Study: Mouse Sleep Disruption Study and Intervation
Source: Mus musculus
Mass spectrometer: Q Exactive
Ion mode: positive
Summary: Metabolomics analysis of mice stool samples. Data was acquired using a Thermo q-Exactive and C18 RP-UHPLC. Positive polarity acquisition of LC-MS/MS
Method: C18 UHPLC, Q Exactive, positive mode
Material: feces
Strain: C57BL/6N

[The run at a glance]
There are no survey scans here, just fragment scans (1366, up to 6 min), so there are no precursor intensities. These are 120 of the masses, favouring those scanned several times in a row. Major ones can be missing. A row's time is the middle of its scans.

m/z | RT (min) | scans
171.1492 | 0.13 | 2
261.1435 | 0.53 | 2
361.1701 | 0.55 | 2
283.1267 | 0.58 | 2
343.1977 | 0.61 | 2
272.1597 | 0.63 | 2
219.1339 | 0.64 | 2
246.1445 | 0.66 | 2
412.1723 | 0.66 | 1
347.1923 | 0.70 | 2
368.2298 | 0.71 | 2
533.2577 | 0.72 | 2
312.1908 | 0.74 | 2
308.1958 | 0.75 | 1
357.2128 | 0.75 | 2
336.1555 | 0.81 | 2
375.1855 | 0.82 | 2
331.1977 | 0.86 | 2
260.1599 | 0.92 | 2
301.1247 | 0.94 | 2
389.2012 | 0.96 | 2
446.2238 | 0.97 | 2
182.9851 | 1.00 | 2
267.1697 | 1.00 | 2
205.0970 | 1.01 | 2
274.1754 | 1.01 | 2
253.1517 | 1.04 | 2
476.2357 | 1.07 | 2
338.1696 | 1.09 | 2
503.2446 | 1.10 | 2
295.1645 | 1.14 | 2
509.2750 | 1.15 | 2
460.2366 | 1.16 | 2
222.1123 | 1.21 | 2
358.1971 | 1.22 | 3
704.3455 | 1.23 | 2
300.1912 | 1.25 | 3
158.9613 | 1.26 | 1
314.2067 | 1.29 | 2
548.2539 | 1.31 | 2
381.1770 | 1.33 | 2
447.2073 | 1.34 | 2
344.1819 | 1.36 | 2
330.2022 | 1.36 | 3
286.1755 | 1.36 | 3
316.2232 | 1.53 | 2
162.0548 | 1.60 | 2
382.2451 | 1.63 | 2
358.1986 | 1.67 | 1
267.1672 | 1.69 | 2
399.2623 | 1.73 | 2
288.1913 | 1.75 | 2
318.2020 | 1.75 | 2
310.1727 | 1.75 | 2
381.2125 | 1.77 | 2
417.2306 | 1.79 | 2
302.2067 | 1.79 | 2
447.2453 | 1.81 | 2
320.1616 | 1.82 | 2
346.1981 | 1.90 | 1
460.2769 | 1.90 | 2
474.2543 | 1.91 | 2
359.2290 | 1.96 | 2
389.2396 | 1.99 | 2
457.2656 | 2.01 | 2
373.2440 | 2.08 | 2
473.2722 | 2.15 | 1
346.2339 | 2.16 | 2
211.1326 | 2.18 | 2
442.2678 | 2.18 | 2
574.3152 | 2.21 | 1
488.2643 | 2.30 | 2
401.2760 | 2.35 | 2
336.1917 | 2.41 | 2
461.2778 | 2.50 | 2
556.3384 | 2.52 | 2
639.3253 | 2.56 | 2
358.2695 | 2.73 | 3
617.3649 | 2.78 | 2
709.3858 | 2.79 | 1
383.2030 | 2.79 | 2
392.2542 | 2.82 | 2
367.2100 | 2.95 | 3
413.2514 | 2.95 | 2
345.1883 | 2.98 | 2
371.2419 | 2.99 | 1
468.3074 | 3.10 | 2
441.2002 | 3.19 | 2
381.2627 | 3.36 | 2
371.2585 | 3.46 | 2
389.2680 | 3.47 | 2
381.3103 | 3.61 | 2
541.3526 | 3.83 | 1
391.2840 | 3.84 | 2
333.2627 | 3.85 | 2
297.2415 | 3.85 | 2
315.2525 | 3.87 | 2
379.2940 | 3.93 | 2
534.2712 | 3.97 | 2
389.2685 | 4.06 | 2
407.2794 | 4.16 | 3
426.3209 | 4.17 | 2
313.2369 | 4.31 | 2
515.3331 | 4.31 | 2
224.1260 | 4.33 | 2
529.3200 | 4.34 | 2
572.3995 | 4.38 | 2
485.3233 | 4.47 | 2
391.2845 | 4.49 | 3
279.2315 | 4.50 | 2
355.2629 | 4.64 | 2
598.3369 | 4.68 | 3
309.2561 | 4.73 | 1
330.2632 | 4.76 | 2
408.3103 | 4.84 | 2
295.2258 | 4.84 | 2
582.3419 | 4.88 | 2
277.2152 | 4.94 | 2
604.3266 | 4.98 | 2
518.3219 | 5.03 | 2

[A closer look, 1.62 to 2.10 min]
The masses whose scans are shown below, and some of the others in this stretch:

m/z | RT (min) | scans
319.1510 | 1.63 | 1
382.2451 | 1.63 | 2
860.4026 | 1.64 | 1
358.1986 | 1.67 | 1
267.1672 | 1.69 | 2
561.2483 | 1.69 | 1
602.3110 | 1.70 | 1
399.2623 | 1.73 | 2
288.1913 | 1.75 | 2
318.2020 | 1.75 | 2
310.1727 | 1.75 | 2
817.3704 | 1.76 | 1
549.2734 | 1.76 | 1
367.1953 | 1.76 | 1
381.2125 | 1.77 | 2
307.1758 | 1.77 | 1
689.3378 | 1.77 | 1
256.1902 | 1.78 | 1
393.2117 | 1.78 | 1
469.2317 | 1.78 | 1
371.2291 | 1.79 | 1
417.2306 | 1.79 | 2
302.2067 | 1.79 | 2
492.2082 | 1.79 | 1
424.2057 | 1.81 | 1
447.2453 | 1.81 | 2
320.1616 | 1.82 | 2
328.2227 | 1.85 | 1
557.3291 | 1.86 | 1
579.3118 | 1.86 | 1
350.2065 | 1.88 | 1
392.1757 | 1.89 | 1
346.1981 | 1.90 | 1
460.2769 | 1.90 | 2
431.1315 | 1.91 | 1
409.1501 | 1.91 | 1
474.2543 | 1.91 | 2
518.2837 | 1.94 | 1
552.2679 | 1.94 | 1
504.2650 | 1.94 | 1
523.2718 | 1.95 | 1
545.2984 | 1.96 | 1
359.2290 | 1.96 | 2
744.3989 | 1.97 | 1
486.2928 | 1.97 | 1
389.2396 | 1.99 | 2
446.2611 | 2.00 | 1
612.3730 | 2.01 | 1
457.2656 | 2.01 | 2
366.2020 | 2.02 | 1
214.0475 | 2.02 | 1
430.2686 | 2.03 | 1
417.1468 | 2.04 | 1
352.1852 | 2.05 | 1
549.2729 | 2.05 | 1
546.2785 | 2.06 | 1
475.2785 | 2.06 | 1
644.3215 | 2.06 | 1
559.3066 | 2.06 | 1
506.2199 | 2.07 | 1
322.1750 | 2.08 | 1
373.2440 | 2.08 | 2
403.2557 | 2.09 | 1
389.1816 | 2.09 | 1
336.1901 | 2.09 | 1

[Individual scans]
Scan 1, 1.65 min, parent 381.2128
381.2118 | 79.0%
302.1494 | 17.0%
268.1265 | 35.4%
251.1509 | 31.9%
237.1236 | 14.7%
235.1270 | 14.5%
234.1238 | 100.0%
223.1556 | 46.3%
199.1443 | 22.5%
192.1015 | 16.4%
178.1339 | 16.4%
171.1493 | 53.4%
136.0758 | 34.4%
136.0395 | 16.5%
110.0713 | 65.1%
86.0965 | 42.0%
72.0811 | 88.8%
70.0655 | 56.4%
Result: Best ion formula, uncertain: C16H30N4NaO5+. This ion alone may not settle the call.
Peak assignments: m/z 70.0655 C4H8N+; m/z 72.0811 C4H10N+; m/z 86.0965 C5H12N+; m/z 110.0713 C5H8N3+; m/z 136.0395 C7H6NO2+; m/z 136.0758 C8H10NO+; m/z 171.1493 C9H19N2O+; m/z 178.1339 C10H16N3+; m/z 192.1015 C11H14NO2+; m/z 199.1443 C10H19N2O2+; m/z 223.1556 C11H19N4O+; m/z 268.1265 C10H19N3NaO4+; m/z 381.2118 C16H30N4NaO5+ precursor

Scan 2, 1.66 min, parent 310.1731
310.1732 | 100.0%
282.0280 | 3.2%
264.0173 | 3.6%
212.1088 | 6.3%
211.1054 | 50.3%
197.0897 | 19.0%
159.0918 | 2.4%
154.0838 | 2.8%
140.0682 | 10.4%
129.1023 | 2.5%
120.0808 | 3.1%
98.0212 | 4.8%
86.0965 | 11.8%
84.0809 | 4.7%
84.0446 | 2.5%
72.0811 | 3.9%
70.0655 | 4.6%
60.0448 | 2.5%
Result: Ion C13H25N3NaO4+, likely [M+Na]+ of C13H25N3O4; structure open.
Peak assignments: m/z 60.0448 C2H6NO+; m/z 70.0655 C4H8N+; m/z 72.0811 C4H10N+; m/z 84.0446 C4H6NO+; m/z 84.0809 C5H10N+; m/z 86.0965 C5H12N+; m/z 98.0212 C2H5NNaO2+; m/z 129.1023 C6H13N2O+; m/z 140.0682 C5H11NNaO2+; m/z 154.0838 C6H13NNaO2+; m/z 159.0918 C10H11N2+; m/z 197.0897 C7H14N2NaO3+; m/z 211.1054 C8H16N2NaO3+ (loss of C5H9NO); m/z 310.1732 C13H25N3NaO4+ precursor
Chance of each structure for C13H25N3O4 [M+Na]+: Ile-Gly-Val, CCC(C)C(N)C(=O)NCC(=O)NC(C(=O)O)C(C)C: 12%; something else: 88%

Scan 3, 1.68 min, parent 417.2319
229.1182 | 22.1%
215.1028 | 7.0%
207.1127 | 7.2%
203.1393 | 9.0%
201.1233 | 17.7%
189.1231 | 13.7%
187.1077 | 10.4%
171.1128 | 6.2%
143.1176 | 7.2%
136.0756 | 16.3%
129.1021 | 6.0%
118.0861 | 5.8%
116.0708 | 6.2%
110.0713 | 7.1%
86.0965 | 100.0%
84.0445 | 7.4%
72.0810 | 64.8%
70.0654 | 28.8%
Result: Ion C18H33N4O7+, likely [M+H]+ of C18H32N4O7; structure open. This scan alone may not settle the call.
Peak assignments: m/z 70.0654 C4H8N+; m/z 72.0810 C4H10N+; m/z 84.0445 C4H6NO+; m/z 86.0965 C5H12N+; m/z 110.0713 C5H8N3+; m/z 116.0708 C5H10NO2+; m/z 118.0861 C5H12NO2+; m/z 129.1021 C6H13N2O+; m/z 136.0756 C8H10NO+; m/z 143.1176 C7H15N2O+; m/z 171.1128 C8H15N2O2+; m/z 187.1077 C8H15N2O3+; m/z 189.1231 C8H17N2O3+; m/z 201.1233 C9H17N2O3+; m/z 203.1393 C9H19N2O3+; m/z 207.1127 C11H15N2O2+; m/z 215.1028 C9H15N2O4+; m/z 229.1182 C10H17N2O4+

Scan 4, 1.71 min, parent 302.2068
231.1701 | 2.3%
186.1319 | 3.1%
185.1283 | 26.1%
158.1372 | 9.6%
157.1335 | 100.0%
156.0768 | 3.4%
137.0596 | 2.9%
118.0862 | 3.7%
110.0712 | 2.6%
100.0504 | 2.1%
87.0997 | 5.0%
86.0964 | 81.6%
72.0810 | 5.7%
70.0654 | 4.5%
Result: [M+H]+ of C14H27N3O4; a weak lead is Ala-Ile-Val, CCC(C)C(NC(=O)C(C)N)C(=O)NC(C(=O)O)C(C)C or something close to it.
Peak assignments: m/z 70.0654 C4H8N+; m/z 72.0810 C4H10N+; m/z 86.0964 C5H12N+; m/z 157.1335 C8H17N2O+; m/z 185.1283 C9H17N2O2+

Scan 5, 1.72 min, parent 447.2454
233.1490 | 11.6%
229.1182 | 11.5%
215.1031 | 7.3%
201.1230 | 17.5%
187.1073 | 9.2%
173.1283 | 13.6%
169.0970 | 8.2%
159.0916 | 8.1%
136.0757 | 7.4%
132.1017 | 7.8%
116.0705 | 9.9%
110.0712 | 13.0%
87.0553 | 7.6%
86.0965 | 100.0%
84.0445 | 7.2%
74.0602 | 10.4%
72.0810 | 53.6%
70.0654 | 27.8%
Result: Ion C19H35N4O8+, likely [M+H]+ of C19H34N4O8; structure open.
Peak assignments: m/z 70.0654 C4H8N+; m/z 72.0810 C4H10N+; m/z 74.0602 C3H8NO+; m/z 84.0445 C4H6NO+; m/z 86.0965 C5H12N+; m/z 87.0553 C3H7N2O+; m/z 110.0712 C5H8N3+; m/z 116.0705 C5H10NO2+; m/z 132.1017 C6H14NO2+; m/z 136.0757 C8H10NO+; m/z 159.0916 C10H11N2+; m/z 169.0970 C8H13N2O2+; m/z 173.1283 C8H17N2O2+; m/z 187.1073 C8H15N2O3+; m/z 201.1230 C9H17N2O3+; m/z 215.1031 C9H15N2O4+; m/z 229.1182 C10H17N2O4+; m/z 233.1490 C10H21N2O4+

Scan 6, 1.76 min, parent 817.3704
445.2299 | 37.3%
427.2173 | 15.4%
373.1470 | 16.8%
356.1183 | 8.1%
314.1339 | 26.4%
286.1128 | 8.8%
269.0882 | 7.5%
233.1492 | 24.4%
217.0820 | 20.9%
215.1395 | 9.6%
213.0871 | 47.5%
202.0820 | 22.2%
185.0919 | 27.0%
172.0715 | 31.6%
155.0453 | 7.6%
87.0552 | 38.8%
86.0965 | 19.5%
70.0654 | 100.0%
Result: Low-mass fragments fit 87.0552 C3H7N2O+, 86.0965 C5H12N+, 70.0654 C4H8N+.

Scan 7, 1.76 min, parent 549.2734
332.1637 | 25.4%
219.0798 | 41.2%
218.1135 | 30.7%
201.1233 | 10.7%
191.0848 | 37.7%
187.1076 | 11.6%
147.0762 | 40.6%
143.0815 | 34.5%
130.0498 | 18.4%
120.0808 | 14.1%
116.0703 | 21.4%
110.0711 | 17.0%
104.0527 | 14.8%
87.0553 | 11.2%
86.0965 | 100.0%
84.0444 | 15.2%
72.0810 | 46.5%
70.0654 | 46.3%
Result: Low-mass fragments fit 147.0762 C5H11N2O3+, 143.0815 C6H11N2O2+, 130.0498 C5H8NO3+, 116.0703 C5H10NO2+, 110.0711 C5H8N3+, 87.0553 C3H7N2O+, 86.0965 C5H12N+, 84.0444 C4H6NO+, 72.0810 C4H10N+, 70.0654 C4H8N+.

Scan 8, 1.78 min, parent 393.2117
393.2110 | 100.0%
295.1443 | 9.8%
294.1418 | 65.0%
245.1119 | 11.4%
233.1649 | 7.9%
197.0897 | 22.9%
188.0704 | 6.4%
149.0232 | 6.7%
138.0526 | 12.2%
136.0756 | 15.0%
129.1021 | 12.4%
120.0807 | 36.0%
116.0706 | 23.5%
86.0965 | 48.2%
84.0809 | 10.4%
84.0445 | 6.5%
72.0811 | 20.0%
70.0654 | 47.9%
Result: Ion C17H30N4NaO5+, likely [M+Na]+ of C17H30N4O5; structure open.
Peak assignments: m/z 70.0654 C4H8N+; m/z 72.0811 C4H10N+; m/z 84.0445 C4H6NO+; m/z 84.0809 C5H10N+; m/z 86.0965 C5H12N+; m/z 116.0706 C5H10NO2+; m/z 129.1021 C6H13N2O+; m/z 136.0756 C8H10NO+; m/z 138.0526 C5H9NNaO2+; m/z 149.0232 C8H5O3+; m/z 188.0704 C11H10NO2+; m/z 197.0897 C7H14N2NaO3+; m/z 233.1649 C14H21N2O+; m/z 294.1418 C12H21N3NaO4+ (loss of C5H9NO); m/z 393.2110 C17H30N4NaO5+ precursor

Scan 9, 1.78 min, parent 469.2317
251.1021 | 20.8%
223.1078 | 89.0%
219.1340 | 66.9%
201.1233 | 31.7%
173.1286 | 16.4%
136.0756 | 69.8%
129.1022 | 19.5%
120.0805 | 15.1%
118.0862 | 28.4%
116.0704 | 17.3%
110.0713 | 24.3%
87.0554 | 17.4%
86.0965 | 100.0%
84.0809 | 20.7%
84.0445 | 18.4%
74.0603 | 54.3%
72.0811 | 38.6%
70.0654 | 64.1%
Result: Low-mass fragments fit 118.0862 C5H12NO2+, 116.0704 C5H10NO2+, 87.0554 C3H7N2O+, 86.0965 C5H12N+, 84.0809 C5H10N+, 84.0445 C4H6NO+, 74.0603 C3H8NO+, 72.0811 C4H10N+, 70.0654 C4H8N+. Candidate ion formulas, none certain: C26H33N2O6+, score 0.48.

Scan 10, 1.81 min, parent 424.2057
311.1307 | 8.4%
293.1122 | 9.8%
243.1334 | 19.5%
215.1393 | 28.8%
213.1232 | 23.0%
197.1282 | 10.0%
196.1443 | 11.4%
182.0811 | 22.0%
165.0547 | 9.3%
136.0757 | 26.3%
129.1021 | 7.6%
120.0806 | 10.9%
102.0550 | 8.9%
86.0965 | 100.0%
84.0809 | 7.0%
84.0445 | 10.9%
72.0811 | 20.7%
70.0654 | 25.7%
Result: [M+H]+ of C20H29N3O7; a weak lead is Glu-Leu-Tyr, CC(C)CC(NC(=O)C(N)CCC(=O)O)C(=O)NC(Cc1ccc(O)cc1)C(=O)O or something close to it. Likely class: Polypeptides.
Peak assignments: m/z 70.0654 C4H8N+; m/z 72.0811 C4H10N+; m/z 84.0445 C4H6NO+; m/z 84.0809 C5H10N+; m/z 86.0965 C5H12N+; m/z 102.0550 C4H8NO2+; m/z 129.1021 C6H13N2O+; m/z 136.0757 C8H10NO+; m/z 165.0547 C9H9O3+; m/z 182.0811 C9H12NO3+; m/z 196.1443 C10H18N3O+; m/z 197.1282 C10H17N2O2+; m/z 213.1232 C10H17N2O3+; m/z 215.1393 C10H19N2O3+; m/z 243.1334 C11H19N2O4+; m/z 293.1122 C14H17N2O5+
Chance of each structure for C20H29N3O7 [M+H]+: Glu-Leu-Tyr, CC(C)CC(NC(=O)C(N)CCC(=O)O)C(=O)NC(Cc1ccc(O)cc1)C(=O)O: 7%; Leu-Glu-Tyr, CC(C)CC(N)C(=O)NC(CCC(=O)O)C(=O)NC(Cc1ccc(O)cc1)C(=O)O: 5%; Glu-Ile-Tyr, CCC(C)C(NC(=O)C(N)CCC(=O)O)C(=O)NC(Cc1ccc(O)cc1)C(=O)O: 4%; Ile-Glu-Tyr, CCC(C)C(N)C(=O)NC(CCC(=O)O)C(=O)NC(Cc1ccc(O)cc1)C(=O)O: 3%; something else: 81%

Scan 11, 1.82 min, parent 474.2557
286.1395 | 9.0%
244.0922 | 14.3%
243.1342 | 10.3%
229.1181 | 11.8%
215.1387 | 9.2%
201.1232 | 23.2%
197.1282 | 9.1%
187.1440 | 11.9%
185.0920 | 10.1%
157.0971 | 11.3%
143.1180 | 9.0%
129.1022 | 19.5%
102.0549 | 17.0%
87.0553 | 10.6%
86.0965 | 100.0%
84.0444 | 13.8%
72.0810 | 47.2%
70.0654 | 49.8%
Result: Ion C20H36N5O8+, likely [M+H]+ of C20H35N5O8; structure open. This scan alone may not settle the call.
Peak assignments: m/z 70.0654 C4H8N+; m/z 72.0810 C4H10N+; m/z 84.0444 C4H6NO+; m/z 86.0965 C5H12N+; m/z 87.0553 C3H7N2O+; m/z 102.0549 C4H8NO2+; m/z 129.1022 C6H13N2O+; m/z 143.1180 C7H15N2O+; m/z 157.0971 C7H13N2O2+; m/z 185.0920 C8H13N2O3+; m/z 187.1440 C9H19N2O2+; m/z 197.1282 C10H17N2O2+; m/z 201.1232 C9H17N2O3+; m/z 215.1387 C10H19N2O3+; m/z 229.1181 C10H17N2O4+; m/z 243.1342 C11H19N2O4+; m/z 244.0922 C9H14N3O5+; m/z 286.1395 C12H20N3O5+

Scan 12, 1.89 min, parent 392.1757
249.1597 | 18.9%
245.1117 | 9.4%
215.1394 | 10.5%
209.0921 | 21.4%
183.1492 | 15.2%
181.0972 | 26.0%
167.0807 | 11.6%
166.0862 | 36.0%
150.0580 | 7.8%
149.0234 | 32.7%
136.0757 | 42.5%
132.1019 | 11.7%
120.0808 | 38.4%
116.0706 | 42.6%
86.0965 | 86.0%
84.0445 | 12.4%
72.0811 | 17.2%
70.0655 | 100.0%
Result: Low-mass fragments fit 136.0757 C8H10NO+, 132.1019 C6H14NO2+, 116.0706 C5H10NO2+, 86.0965 C5H12N+, 84.0445 C4H6NO+, 72.0811 C4H10N+, 70.0655 C4H8N+.

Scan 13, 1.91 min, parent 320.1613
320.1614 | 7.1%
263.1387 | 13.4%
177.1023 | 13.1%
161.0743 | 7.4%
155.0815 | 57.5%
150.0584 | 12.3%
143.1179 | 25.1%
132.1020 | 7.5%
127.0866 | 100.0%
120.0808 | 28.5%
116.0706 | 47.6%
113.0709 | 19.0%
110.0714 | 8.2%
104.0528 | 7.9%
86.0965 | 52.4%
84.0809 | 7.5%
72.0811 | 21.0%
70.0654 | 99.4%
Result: [M+H]+ of C16H21N3O4; a weak lead is Gly-Phe-Pro, NCC(=O)NC(Cc1ccccc1)C(=O)N1CCCC1C(=O)O or something close to it.
Peak assignments: m/z 70.0654 C4H8N+; m/z 72.0811 C4H10N+; m/z 84.0809 C5H10N+; m/z 86.0965 C5H12N+; m/z 110.0714 C5H8N3+; m/z 113.0709 C5H9N2O+; m/z 116.0706 C5H10NO2+; m/z 127.0866 C6H11N2O+; m/z 132.1020 C6H14NO2+; m/z 143.1179 C7H15N2O+; m/z 155.0815 C7H11N2O2+; m/z 177.1023 C10H13N2O+; m/z 263.1387 C14H19N2O3+ (loss of C2H3NO); m/z 320.1614 C16H22N3O4+ precursor
Chance of each structure for C16H21N3O4 [M+H]+: Gly-Phe-Pro, NCC(=O)NC(Cc1ccccc1)C(=O)N1CCCC1C(=O)O: 34%; Gly-Pro-Phe, NCC(=O)N1CCCC1C(=O)NC(Cc1ccccc1)C(=O)O: 15%; something else: 51%

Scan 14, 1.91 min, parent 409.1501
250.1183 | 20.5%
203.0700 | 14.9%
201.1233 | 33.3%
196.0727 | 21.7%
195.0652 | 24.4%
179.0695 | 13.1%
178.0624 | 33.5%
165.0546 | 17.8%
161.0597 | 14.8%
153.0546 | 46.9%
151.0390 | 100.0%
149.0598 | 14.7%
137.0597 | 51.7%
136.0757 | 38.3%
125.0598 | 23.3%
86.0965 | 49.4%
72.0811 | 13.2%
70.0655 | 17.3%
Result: Low-mass fragments fit 153.0546 C8H9O3+, 136.0757 C8H10NO+, 125.0598 C7H9O2+, 86.0965 C5H12N+, 72.0811 C4H10N+, 70.0655 C4H8N+. Candidate ion formulas, none certain: C21H21N4O5+, score 0.37.

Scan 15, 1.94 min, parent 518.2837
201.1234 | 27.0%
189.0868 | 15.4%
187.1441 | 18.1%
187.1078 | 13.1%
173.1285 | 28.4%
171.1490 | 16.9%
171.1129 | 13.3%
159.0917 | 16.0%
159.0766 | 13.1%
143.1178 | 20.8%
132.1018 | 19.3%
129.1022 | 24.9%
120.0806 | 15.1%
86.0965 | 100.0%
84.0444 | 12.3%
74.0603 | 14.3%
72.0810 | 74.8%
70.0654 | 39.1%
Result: Best ion formula, uncertain: C22H40N5O9+. This scan alone may not settle the call.
Peak assignments: m/z 70.0654 C4H8N+; m/z 72.0810 C4H10N+; m/z 74.0603 C3H8NO+; m/z 84.0444 C4H6NO+; m/z 86.0965 C5H12N+; m/z 129.1022 C6H13N2O+; m/z 132.1018 C6H14NO2+; m/z 143.1178 C7H15N2O+; m/z 159.0766 C6H11N2O3+; m/z 159.0917 C10H11N2+; m/z 171.1129 C8H15N2O2+; m/z 171.1490 C9H19N2O+; m/z 173.1285 C8H17N2O2+; m/z 187.1078 C8H15N2O3+; m/z 187.1441 C9H19N2O2+; m/z 189.0868 C7H13N2O4+; m/z 201.1234 C9H17N2O3+

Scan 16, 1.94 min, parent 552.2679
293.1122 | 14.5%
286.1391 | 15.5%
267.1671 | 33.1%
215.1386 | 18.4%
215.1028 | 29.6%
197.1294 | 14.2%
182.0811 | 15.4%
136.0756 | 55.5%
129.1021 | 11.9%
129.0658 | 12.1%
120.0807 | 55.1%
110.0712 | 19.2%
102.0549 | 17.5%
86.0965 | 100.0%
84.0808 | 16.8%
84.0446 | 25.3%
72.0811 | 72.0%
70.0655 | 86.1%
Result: Best ion formula, uncertain: C25H38N5O9+.
Peak assignments: m/z 70.0655 C4H8N+; m/z 72.0811 C4H10N+; m/z 84.0446 C4H6NO+; m/z 84.0808 C5H10N+; m/z 86.0965 C5H12N+; m/z 102.0549 C4H8NO2+; m/z 110.0712 C5H8N3+; m/z 129.0658 C5H9N2O2+; m/z 129.1021 C6H13N2O+; m/z 136.0756 C8H10NO+; m/z 182.0811 C9H12NO3+; m/z 197.1294 C10H17N2O2+; m/z 215.1028 C9H15N2O4+; m/z 215.1386 C10H19N2O3+; m/z 267.1671 C9H23N4O5+; m/z 286.1391 C12H20N3O5+; m/z 293.1122 C14H17N2O5+

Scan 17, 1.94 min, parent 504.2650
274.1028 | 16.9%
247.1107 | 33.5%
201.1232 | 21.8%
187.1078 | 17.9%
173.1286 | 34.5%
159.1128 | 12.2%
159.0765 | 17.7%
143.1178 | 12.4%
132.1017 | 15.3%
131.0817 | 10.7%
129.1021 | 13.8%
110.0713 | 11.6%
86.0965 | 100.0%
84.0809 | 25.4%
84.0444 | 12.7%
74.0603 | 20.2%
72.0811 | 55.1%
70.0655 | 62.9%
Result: Best ion formula, uncertain: C21H38N5O9+. This spectrum alone may not be enough to confirm it.
Peak assignments: m/z 70.0655 C4H8N+; m/z 72.0811 C4H10N+; m/z 74.0603 C3H8NO+; m/z 84.0444 C4H6NO+; m/z 84.0809 C5H10N+; m/z 86.0965 C5H12N+; m/z 110.0713 C5H8N3+; m/z 129.1021 C6H13N2O+; m/z 131.0817 C5H11N2O2+; m/z 132.1017 C6H14NO2+; m/z 143.1178 C7H15N2O+; m/z 159.0765 C6H11N2O3+; m/z 159.1128 C7H15N2O2+; m/z 173.1286 C8H17N2O2+; m/z 187.1078 C8H15N2O3+; m/z 201.1232 C9H17N2O3+; m/z 247.1107 C18H15O+; m/z 274.1028 C10H16N3O6+

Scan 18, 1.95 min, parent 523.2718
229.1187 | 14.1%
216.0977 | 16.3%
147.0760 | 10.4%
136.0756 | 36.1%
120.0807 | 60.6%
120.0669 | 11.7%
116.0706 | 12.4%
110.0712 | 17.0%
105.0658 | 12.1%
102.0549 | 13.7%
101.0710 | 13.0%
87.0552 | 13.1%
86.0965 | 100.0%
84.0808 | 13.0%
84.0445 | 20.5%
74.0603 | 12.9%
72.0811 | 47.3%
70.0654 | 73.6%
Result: Low-mass fragments fit 147.0760 C5H11N2O3+, 116.0706 C5H10NO2+, 105.0658 C3H9N2O2+, 102.0549 C4H8NO2+, 101.0710 C4H9N2O+, 87.0552 C3H7N2O+, 86.0965 C5H12N+, 84.0808 C5H10N+, 84.0445 C4H6NO+, 74.0603 C3H8NO+, 72.0811 C4H10N+, 70.0654 C4H8N+.

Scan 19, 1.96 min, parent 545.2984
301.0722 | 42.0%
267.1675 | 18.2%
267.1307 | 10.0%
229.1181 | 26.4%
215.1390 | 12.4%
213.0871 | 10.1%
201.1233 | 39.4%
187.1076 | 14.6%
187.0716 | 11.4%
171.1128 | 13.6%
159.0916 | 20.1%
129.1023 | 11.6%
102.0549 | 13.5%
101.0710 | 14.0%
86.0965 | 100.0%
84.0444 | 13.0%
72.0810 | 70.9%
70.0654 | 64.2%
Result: Low-mass fragments fit 159.0916 C10H11N2+, 129.1023 C6H13N2O+, 102.0549 C4H8NO2+, 101.0710 C4H9N2O+, 86.0965 C5H12N+, 84.0444 C4H6NO+, 72.0810 C4H10N+, 70.0654 C4H8N+.

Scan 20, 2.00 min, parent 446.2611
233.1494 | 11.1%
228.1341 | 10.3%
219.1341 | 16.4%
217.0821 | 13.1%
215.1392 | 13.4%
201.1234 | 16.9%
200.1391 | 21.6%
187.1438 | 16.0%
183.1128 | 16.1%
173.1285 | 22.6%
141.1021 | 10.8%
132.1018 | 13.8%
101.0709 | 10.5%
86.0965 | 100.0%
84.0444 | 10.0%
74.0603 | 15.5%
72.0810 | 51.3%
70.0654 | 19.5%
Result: Best ion formula, uncertain: C19H36N5O7+. This scan alone may not settle the call.
Peak assignments: m/z 70.0654 C4H8N+; m/z 72.0810 C4H10N+; m/z 74.0603 C3H8NO+; m/z 84.0444 C4H6NO+; m/z 86.0965 C5H12N+; m/z 101.0709 C4H9N2O+; m/z 132.1018 C6H14NO2+; m/z 141.1021 C7H13N2O+; m/z 173.1285 C8H17N2O2+; m/z 183.1128 C9H15N2O2+; m/z 187.1438 C9H19N2O2+; m/z 200.1391 C9H18N3O2+; m/z 201.1234 C9H17N2O3+; m/z 215.1392 C10H19N2O3+; m/z 217.0821 C8H13N2O5+; m/z 219.1341 C9H19N2O4+; m/z 228.1341 C10H18N3O3+; m/z 233.1494 C10H21N2O4+

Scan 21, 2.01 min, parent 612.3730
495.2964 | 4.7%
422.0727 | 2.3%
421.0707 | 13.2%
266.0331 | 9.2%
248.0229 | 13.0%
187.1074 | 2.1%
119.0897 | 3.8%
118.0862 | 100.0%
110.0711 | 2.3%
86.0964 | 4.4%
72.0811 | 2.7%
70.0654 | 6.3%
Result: Low-mass fragments fit 118.0862 C5H12NO2+, 70.0654 C4H8N+.

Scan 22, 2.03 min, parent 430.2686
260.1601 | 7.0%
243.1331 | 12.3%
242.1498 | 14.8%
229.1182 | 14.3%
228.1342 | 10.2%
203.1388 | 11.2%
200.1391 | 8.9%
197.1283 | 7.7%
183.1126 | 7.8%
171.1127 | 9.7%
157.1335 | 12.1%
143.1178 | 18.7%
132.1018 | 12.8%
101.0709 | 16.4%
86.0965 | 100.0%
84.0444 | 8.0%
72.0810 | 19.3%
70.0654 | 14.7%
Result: Low-mass fragments fit 157.1335 C8H17N2O+, 101.0709 C4H9N2O+, 86.0965 C5H12N+, 84.0444 C4H6NO+, 72.0810 C4H10N+, 70.0654 C4H8N+. Candidate ion formulas, none certain: C24H36N3O4+, score 0.24.

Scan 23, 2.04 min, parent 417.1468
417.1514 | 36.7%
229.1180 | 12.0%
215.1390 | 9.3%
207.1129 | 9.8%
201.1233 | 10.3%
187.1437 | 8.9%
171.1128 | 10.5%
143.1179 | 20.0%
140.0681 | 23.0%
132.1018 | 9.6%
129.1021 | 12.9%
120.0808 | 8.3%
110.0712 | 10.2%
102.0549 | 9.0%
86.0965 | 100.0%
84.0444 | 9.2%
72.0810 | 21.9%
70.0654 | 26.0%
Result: Low-mass fragments fit 143.1179 C7H15N2O+, 102.0549 C4H8NO2+, 86.0965 C5H12N+, 84.0444 C4H6NO+, 72.0810 C4H10N+, 70.0654 C4H8N+. Candidate ion formulas, none certain: C15H26N2NaO10+, score 0.26.

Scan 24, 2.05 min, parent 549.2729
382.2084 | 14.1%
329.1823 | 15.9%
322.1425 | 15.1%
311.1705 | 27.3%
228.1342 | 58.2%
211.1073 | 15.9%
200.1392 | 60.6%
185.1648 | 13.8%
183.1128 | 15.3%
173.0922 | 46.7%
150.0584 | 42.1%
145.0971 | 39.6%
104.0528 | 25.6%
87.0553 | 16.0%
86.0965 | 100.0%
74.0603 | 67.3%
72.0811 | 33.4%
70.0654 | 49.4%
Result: Low-mass fragments fit 145.0971 C6H13N2O2+, 87.0553 C3H7N2O+, 86.0965 C5H12N+, 74.0603 C3H8NO+, 72.0811 C4H10N+, 70.0654 C4H8N+.

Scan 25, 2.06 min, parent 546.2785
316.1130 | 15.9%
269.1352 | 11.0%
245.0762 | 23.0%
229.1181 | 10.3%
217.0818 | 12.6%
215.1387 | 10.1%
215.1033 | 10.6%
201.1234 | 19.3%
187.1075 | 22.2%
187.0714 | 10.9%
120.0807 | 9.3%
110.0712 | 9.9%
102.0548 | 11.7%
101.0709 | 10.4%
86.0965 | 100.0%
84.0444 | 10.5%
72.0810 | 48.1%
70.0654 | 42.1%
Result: Best ion formula, uncertain: C23H40N5O10+. This scan alone may not settle the call.
Peak assignments: m/z 70.0654 C4H8N+; m/z 72.0810 C4H10N+; m/z 84.0444 C4H6NO+; m/z 86.0965 C5H12N+; m/z 101.0709 C4H9N2O+; m/z 102.0548 C4H8NO2+; m/z 110.0712 C5H8N3+; m/z 187.0714 C7H11N2O4+; m/z 187.1075 C8H15N2O3+; m/z 201.1234 C9H17N2O3+; m/z 215.1033 C9H15N2O4+; m/z 215.1387 C10H19N2O3+; m/z 217.0818 C8H13N2O5+; m/z 229.1181 C10H17N2O4+; m/z 245.0762 C9H13N2O6+; m/z 269.1352 C9H21N2O7+; m/z 316.1130 C12H18N3O7+

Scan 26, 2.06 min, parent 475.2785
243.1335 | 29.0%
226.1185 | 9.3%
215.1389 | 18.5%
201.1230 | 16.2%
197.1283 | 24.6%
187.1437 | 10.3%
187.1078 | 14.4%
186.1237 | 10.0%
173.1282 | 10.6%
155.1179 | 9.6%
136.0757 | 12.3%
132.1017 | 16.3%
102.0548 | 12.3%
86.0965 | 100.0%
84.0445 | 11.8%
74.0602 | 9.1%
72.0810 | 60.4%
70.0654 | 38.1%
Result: Ion C21H39N4O8+, likely [M+H]+ of C21H38N4O8; structure open.
Peak assignments: m/z 70.0654 C4H8N+; m/z 72.0810 C4H10N+; m/z 74.0602 C3H8NO+; m/z 84.0445 C4H6NO+; m/z 86.0965 C5H12N+; m/z 102.0548 C4H8NO2+; m/z 132.1017 C6H14NO2+; m/z 136.0757 C8H10NO+; m/z 155.1179 C8H15N2O+; m/z 173.1282 C8H17N2O2+; m/z 186.1237 C8H16N3O2+; m/z 187.1078 C8H15N2O3+; m/z 187.1437 C9H19N2O2+; m/z 197.1283 C10H17N2O2+; m/z 201.1230 C9H17N2O3+; m/z 215.1389 C10H19N2O3+; m/z 226.1185 C10H16N3O3+; m/z 243.1335 C11H19N2O4+

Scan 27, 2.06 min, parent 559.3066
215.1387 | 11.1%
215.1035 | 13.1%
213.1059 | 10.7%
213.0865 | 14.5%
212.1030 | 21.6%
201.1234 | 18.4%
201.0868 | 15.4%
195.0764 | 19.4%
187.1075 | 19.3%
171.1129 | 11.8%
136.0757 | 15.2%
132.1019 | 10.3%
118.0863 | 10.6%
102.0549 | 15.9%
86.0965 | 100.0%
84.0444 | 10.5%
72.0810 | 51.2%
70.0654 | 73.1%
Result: Ion C24H43N6O9+, likely [M+H]+ of C24H42N6O9; structure open. This scan alone may not settle the call.
Peak assignments: m/z 70.0654 C4H8N+; m/z 72.0810 C4H10N+; m/z 84.0444 C4H6NO+; m/z 86.0965 C5H12N+; m/z 102.0549 C4H8NO2+; m/z 118.0863 C5H12NO2+; m/z 132.1019 C6H14NO2+; m/z 136.0757 C8H10NO+; m/z 171.1129 C8H15N2O2+; m/z 187.1075 C8H15N2O3+; m/z 195.0764 C9H11N2O3+; m/z 201.0868 C8H13N2O4+; m/z 201.1234 C9H17N2O3+; m/z 212.1030 C9H14N3O3+; m/z 213.0865 C9H13N2O4+; m/z 215.1387 C10H19N2O3+

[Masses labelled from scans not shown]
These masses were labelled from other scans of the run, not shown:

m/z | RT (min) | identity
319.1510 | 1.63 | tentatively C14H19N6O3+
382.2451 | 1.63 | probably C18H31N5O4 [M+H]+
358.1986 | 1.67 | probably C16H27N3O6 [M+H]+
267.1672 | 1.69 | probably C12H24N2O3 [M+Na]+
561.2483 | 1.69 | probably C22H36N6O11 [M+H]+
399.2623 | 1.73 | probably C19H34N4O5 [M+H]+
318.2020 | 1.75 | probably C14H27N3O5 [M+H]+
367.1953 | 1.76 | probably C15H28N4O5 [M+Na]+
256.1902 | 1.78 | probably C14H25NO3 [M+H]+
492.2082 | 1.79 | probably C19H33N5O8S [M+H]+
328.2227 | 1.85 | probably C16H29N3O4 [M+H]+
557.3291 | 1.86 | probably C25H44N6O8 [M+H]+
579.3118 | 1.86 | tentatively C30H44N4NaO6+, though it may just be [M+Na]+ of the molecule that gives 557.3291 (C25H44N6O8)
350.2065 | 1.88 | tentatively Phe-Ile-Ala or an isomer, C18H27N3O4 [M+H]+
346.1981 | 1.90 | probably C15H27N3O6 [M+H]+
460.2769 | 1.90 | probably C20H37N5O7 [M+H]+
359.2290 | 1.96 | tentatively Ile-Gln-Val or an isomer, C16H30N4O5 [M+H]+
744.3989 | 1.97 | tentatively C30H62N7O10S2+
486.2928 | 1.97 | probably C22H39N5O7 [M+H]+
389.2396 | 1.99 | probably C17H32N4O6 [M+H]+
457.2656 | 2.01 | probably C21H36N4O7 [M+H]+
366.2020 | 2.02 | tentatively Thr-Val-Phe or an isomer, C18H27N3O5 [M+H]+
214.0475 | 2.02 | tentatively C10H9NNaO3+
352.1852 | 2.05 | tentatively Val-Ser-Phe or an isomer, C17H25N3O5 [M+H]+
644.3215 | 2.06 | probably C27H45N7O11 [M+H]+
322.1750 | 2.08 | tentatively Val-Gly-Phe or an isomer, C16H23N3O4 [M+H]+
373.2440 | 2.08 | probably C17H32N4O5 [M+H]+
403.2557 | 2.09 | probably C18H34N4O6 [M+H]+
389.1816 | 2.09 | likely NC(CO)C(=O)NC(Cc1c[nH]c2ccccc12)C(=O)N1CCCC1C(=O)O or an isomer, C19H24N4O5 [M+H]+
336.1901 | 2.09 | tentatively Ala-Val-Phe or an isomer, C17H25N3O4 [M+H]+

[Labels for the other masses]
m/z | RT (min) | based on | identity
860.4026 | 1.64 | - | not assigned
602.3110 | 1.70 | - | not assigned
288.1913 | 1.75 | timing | probably [M+H]+ of the molecule that gives 310.1727 (C13H25N3O4)
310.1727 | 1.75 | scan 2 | probably C13H25N3O4 [M+Na]+
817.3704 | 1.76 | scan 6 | not assigned
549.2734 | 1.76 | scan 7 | not assigned
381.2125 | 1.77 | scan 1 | tentatively C16H30N4NaO5+
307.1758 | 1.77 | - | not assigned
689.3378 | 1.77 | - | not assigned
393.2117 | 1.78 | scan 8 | probably C17H30N4O5 [M+Na]+
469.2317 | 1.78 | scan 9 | not assigned
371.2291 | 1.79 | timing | probably [M+H]+ of the molecule that gives 393.2117 (C17H30N4O5)
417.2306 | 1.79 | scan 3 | probably C18H32N4O7 [M+H]+
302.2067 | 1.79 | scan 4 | tentatively Ala-Ile-Val or an isomer, C14H27N3O4 [M+H]+
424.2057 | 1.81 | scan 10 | tentatively Glu-Leu-Tyr or an isomer, C20H29N3O7 [M+H]+
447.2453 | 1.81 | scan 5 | probably C19H34N4O8 [M+H]+
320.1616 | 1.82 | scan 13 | tentatively Gly-Phe-Pro or an isomer, C16H21N3O4 [M+H]+
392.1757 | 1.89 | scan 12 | not assigned
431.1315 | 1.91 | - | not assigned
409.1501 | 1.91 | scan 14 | not assigned
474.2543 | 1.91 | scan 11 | probably C20H35N5O8 [M+H]+
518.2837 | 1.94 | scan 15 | tentatively C22H40N5O9+
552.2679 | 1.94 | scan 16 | tentatively C25H38N5O9+
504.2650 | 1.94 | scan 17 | tentatively C21H38N5O9+
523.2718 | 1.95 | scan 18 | not assigned
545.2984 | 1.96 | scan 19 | not assigned
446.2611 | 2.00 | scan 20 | tentatively C19H36N5O7+
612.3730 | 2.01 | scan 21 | not assigned
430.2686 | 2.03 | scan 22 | not assigned
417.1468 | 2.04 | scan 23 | not assigned
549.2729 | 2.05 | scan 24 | not assigned
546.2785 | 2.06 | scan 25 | tentatively C23H40N5O10+
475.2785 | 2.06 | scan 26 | probably C21H38N4O8 [M+H]+
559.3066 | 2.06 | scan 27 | probably C24H42N6O9 [M+H]+
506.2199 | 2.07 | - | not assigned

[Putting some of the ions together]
- At 1.75 min, 2 masses probably come from one molecule, C13H25N3O4: 310.1727 [M+Na]+ and 288.1913 [M+H]+.
- At 1.78 min, 2 masses probably come from one molecule, C17H30N4O5: 393.2117 [M+Na]+ and 371.2291 [M+H]+.